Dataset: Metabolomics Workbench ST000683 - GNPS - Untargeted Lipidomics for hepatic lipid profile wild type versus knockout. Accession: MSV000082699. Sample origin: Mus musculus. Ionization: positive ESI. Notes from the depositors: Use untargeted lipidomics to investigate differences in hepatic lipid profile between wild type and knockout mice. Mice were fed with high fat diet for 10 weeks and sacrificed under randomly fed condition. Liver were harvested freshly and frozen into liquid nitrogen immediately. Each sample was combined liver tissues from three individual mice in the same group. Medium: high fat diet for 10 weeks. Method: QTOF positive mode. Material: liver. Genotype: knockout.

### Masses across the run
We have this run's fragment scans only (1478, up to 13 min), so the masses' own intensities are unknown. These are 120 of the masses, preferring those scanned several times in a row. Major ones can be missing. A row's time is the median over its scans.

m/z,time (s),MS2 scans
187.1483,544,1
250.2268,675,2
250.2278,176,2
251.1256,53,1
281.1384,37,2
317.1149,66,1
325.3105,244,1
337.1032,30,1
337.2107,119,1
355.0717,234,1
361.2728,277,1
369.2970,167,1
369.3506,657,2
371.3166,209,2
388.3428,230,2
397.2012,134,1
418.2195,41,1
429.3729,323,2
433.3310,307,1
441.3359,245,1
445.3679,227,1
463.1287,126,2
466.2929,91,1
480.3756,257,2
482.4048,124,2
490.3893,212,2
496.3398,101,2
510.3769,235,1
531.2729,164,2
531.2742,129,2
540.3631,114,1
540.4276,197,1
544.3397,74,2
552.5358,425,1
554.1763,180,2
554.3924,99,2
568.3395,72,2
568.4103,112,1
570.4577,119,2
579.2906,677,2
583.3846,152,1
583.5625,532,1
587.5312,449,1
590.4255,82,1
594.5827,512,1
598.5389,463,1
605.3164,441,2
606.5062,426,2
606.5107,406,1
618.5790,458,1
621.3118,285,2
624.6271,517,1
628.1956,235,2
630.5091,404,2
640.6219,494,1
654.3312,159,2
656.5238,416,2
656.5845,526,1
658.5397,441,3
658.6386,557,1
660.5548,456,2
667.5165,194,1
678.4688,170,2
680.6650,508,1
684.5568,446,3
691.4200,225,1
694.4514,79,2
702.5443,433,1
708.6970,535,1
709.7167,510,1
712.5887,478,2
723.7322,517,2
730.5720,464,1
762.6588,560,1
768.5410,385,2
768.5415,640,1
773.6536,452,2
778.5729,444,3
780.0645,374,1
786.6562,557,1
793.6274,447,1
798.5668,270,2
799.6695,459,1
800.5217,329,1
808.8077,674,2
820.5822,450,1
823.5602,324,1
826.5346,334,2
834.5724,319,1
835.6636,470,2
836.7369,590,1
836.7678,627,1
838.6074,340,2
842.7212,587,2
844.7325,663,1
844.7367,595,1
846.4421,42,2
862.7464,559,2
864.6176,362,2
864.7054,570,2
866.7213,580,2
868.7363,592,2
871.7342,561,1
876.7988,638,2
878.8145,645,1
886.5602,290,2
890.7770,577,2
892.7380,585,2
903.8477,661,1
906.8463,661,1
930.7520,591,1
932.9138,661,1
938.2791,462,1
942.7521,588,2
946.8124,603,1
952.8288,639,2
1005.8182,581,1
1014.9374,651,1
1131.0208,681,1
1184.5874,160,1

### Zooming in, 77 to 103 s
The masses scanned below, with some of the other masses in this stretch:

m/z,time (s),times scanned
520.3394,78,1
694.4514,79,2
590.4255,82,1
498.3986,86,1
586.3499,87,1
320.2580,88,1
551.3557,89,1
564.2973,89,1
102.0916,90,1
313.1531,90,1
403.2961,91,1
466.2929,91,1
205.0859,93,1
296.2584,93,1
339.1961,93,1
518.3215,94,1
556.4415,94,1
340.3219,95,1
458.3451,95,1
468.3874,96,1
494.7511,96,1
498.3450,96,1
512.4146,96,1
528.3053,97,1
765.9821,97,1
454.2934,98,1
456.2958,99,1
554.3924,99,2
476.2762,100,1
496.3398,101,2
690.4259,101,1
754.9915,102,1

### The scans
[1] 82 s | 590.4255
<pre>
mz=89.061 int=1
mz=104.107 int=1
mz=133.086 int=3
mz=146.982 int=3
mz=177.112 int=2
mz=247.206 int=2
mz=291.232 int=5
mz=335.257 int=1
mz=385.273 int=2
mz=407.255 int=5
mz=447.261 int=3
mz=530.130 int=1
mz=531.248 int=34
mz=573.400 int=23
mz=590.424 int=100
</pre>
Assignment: The ion is C31H60NO9+.

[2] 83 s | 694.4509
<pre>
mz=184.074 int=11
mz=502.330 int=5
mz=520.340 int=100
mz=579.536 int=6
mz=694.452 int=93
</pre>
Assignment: Candidate ion formulas, none certain: C38H64NO10+ 0.17. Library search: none.

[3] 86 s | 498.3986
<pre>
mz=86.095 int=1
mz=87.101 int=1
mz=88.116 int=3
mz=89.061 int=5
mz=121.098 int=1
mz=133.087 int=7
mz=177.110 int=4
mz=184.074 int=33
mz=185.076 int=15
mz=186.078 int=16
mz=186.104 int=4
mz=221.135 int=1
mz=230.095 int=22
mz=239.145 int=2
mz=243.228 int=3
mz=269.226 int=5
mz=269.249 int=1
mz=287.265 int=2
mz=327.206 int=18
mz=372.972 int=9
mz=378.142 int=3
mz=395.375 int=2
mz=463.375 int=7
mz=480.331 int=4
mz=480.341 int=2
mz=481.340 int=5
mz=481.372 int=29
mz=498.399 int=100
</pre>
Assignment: Mass differences fit NH3 to 481.372. Small ions: 89.061 C4H9O2+. Formula: undetermined. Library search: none.

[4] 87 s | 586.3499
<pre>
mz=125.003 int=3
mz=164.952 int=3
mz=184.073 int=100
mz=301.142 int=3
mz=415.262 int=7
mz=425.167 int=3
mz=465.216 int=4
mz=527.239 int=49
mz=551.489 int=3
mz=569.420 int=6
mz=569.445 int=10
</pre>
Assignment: C30H53NO8P+; most likely C30H52NO8P as [M+H]+. No structure assigned. (p = 0.74). Likely class: Glycerophospholipids.
Peak formulas, by exact mass: 415.262 C22H40O5P+; 184.073 C5H15NO4P+

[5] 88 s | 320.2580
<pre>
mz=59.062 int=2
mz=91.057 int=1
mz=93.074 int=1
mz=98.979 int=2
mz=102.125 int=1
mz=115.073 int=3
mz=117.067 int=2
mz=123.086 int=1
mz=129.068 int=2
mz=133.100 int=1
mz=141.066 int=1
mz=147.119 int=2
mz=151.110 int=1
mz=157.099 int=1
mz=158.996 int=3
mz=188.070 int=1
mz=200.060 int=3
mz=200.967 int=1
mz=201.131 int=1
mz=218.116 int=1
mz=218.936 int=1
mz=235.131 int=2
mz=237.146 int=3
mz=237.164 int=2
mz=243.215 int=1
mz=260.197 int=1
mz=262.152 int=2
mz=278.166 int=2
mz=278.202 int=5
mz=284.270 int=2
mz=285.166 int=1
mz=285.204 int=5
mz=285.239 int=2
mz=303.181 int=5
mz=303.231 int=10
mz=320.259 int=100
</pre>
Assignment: The ion is C20H34NO2+.

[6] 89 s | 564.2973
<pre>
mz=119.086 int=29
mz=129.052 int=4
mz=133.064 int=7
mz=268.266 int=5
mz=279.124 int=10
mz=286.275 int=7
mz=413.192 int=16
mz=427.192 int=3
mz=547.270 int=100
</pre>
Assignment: Ion formula probably C33H42NO7+. (p = 0.57).
Peak formulas, by exact mass: 547.270 C33H39O7+ (loss of NH3); 279.124 C15H19O5+; 133.064 C9H9O+; 119.086 C9H11+

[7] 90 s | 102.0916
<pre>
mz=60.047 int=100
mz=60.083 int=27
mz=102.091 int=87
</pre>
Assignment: Ion formula probably C5H12NO+.

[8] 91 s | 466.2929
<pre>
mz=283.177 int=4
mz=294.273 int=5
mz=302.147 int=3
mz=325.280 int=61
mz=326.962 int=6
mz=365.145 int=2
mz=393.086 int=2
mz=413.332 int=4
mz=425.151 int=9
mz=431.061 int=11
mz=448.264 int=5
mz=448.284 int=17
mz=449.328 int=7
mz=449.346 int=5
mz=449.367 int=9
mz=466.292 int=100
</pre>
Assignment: Ion formula probably C22H45NO7P+.

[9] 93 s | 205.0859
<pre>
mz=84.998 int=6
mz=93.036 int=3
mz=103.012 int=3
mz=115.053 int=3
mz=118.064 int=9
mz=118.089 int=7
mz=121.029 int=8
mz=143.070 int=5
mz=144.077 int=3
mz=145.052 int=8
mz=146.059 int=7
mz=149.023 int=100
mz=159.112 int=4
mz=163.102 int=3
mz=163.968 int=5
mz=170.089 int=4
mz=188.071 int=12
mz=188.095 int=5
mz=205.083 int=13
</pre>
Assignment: Tentatively Monobutyl phthalate, CCCCOC(=O)c1ccccc1C(=O)O or a related isomer (C12H14O4, [M+H-H2O]+). (p = 0.61). Likely class: Benzene and substituted derivatives.
Peak formulas, by exact mass: 149.023 C8H5O3+ (loss of C4H8); 121.029 C7H5O2+ (loss of C5H8O)
Candidates for C12H14O4 [M+H-H2O]+, with the chance of each: Monobutyl phthalate, CCCCOC(=O)c1ccccc1C(=O)O, p=0.35; other, p=0.65

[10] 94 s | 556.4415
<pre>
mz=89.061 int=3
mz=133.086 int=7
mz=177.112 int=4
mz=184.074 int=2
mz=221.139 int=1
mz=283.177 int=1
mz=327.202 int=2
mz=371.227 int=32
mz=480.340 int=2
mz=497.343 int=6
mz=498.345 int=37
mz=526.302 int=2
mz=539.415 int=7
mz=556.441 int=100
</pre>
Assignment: The ion is C28H62NO9+. (p = 1.00). Likely class: Organooxygen compounds.
Peak formulas, by exact mass: 556.441 C28H62NO9+ precursor; 539.415 C28H59O9+ (loss of NH3); 371.227 C16H35O9+; 327.202 C14H31O8+; 177.112 C8H17O4+; 133.086 C6H13O3+; 89.061 C4H9O2+

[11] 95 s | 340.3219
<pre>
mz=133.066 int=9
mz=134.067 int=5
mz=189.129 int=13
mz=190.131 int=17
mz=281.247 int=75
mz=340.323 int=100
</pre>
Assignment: Candidate ion formulas, none certain: C21H42NO2+ 0.65. Top candidate: [M+H]+ of C21H41NO2. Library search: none.

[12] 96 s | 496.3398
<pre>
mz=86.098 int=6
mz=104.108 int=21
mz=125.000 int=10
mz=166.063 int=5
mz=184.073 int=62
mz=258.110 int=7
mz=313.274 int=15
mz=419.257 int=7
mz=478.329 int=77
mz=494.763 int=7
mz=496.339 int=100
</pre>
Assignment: Fragments are those of a lysophosphatidylcholine. Mass fits LPC 16:0, C24H50NO7P, as [M+H]+. The spectrum gives chain length, not branching or attachment site.
Peak formulas, by exact mass: 496.339 C24H51NO7P+ precursor; 478.329 C24H49NO6P+ (loss of H2O); 419.257 C21H40O6P+; 313.274 C19H37O3+; 184.073 C5H15NO4P+; 166.063 C5H13NO3P+; 125.000 C2H6O4P+; 104.108 C5H14NO+

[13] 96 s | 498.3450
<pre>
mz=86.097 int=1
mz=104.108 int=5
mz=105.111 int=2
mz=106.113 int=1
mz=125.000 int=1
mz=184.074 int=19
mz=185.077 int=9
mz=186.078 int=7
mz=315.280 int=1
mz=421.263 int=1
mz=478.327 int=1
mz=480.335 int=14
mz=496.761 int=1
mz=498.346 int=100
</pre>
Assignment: The ion is C24H51NO7P+. The selected precursor is its M+2 isotope peak.

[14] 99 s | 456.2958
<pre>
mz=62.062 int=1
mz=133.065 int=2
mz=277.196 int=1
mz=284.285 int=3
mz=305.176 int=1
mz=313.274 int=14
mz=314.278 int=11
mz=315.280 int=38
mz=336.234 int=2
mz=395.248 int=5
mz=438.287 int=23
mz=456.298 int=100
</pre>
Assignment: Mass differences fit H2O to 438.287, C2H8NO4P to 315.280. Formula: undetermined. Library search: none.

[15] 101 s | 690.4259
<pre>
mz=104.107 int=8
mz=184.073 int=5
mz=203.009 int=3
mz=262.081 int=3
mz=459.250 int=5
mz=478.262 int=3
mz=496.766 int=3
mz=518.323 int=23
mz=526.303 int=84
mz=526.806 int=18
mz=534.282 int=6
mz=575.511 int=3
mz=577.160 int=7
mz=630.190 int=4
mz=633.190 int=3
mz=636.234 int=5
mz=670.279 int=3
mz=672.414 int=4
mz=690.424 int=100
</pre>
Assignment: Small ions: 104.107 C5H14NO+. Candidate ion formulas, none certain: C44H56N3O4+ 0.33. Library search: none.

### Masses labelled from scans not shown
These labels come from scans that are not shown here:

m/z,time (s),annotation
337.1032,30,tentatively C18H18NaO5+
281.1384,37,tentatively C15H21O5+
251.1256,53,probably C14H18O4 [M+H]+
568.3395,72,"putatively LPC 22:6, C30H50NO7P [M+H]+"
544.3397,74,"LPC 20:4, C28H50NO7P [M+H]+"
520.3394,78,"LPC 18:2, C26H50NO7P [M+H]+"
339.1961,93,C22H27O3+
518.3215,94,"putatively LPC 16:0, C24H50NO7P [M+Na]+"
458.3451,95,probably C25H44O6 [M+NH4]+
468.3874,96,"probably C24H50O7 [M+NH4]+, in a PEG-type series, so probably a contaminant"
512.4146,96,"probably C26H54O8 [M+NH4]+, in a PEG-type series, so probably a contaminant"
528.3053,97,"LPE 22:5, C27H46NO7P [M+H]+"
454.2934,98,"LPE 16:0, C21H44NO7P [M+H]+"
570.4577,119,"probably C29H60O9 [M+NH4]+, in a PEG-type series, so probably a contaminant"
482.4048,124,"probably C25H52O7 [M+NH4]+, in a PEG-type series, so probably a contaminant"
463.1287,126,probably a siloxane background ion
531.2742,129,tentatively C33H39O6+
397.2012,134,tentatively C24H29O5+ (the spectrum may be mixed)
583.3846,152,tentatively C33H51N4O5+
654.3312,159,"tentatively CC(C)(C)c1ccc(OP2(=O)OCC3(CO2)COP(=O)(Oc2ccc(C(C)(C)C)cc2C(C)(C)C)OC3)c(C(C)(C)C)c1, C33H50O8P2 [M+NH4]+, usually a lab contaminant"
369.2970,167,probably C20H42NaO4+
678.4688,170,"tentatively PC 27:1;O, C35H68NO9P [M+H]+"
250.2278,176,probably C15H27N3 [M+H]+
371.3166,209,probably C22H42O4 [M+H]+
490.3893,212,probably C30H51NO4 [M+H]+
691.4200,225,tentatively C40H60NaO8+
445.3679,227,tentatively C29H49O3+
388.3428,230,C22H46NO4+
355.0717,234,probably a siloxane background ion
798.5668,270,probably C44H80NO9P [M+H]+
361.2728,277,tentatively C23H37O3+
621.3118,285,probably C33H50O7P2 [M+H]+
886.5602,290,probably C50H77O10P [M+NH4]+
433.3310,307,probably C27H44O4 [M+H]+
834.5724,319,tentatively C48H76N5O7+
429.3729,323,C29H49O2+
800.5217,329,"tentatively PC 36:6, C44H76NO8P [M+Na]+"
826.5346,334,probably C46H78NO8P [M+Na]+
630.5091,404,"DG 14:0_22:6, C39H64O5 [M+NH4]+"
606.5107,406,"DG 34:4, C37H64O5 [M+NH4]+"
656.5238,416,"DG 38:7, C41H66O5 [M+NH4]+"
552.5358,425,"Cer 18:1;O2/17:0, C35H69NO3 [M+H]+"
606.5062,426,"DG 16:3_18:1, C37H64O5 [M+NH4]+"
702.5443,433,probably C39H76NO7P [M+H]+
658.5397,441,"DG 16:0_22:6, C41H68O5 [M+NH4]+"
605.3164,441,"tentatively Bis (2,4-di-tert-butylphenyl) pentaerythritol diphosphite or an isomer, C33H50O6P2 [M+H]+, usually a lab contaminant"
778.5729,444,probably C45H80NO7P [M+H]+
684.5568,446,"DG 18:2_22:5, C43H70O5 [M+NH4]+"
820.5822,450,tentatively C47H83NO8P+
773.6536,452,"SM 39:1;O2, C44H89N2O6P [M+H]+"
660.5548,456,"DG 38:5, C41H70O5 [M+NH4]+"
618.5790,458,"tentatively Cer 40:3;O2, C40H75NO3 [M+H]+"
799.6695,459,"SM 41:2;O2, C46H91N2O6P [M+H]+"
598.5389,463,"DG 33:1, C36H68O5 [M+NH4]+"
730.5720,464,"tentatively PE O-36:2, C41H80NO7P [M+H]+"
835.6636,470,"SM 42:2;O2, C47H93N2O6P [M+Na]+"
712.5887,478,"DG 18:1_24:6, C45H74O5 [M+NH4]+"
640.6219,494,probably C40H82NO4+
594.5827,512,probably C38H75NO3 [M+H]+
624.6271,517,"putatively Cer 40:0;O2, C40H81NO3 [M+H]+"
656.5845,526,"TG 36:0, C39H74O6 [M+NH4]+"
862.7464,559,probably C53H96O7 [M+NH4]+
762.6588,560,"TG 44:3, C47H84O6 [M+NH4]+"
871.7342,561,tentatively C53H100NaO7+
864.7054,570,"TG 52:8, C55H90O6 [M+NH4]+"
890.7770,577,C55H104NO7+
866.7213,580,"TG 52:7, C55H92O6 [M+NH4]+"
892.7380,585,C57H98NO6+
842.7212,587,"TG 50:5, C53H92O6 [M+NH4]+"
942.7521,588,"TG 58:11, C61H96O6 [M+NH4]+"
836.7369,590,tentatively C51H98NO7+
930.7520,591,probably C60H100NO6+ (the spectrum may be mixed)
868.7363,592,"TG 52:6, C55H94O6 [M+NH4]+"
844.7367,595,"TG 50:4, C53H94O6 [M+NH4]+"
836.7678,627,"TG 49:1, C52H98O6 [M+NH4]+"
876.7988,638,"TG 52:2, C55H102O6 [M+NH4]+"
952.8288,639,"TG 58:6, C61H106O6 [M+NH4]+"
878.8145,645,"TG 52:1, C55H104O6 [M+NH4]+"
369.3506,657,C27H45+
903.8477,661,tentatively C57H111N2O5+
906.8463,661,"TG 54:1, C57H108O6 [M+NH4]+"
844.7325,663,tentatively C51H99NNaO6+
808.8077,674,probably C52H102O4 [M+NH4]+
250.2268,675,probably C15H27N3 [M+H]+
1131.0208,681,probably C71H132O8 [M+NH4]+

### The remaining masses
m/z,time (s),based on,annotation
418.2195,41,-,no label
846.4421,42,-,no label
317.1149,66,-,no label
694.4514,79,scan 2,no label
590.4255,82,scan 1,probably C31H60NO9+
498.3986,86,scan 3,no label
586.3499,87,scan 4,probably C30H52NO8P [M+H]+
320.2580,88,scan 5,probably C20H34NO2+
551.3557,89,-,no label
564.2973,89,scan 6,tentatively C33H42NO7+
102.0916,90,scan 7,tentatively C5H12NO+
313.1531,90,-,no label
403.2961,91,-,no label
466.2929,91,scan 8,tentatively C22H45NO7P+
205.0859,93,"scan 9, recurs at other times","tentatively Monobutyl phthalate or an isomer, C12H14O4 [M+H-H2O]+, usually a lab contaminant (perhaps background, or a peak's tail)"
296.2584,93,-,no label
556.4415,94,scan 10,"C28H62NO9+, in a PEG-type series, so probably a contaminant"
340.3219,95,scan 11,no label
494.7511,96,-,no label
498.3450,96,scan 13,perhaps an isotope peak of C24H51NO7P+
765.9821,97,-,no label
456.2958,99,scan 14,no label
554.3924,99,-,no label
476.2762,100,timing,probably [M+Na]+ of the molecule that gives 454.2934 (LPE 16:0)
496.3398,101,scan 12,"LPC 16:0, C24H50NO7P [M+H]+"
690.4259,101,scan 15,no label
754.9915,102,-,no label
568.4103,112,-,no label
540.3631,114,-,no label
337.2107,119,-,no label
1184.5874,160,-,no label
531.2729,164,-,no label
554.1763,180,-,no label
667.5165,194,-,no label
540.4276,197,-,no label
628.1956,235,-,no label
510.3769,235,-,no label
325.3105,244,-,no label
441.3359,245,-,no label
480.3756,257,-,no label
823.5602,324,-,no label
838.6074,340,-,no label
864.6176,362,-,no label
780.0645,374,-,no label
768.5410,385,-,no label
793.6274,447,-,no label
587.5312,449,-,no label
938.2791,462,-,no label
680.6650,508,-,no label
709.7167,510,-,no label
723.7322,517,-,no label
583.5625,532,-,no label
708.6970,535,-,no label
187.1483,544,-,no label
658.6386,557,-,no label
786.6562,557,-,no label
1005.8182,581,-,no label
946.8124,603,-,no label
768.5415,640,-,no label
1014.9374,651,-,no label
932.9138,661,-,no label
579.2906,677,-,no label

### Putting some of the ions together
- At 98 s, 2 masses probably come from one molecule, LPE 16:0 (C21H44NO7P): 454.2934 [M+H]+ and 476.2762 [M+Na]+.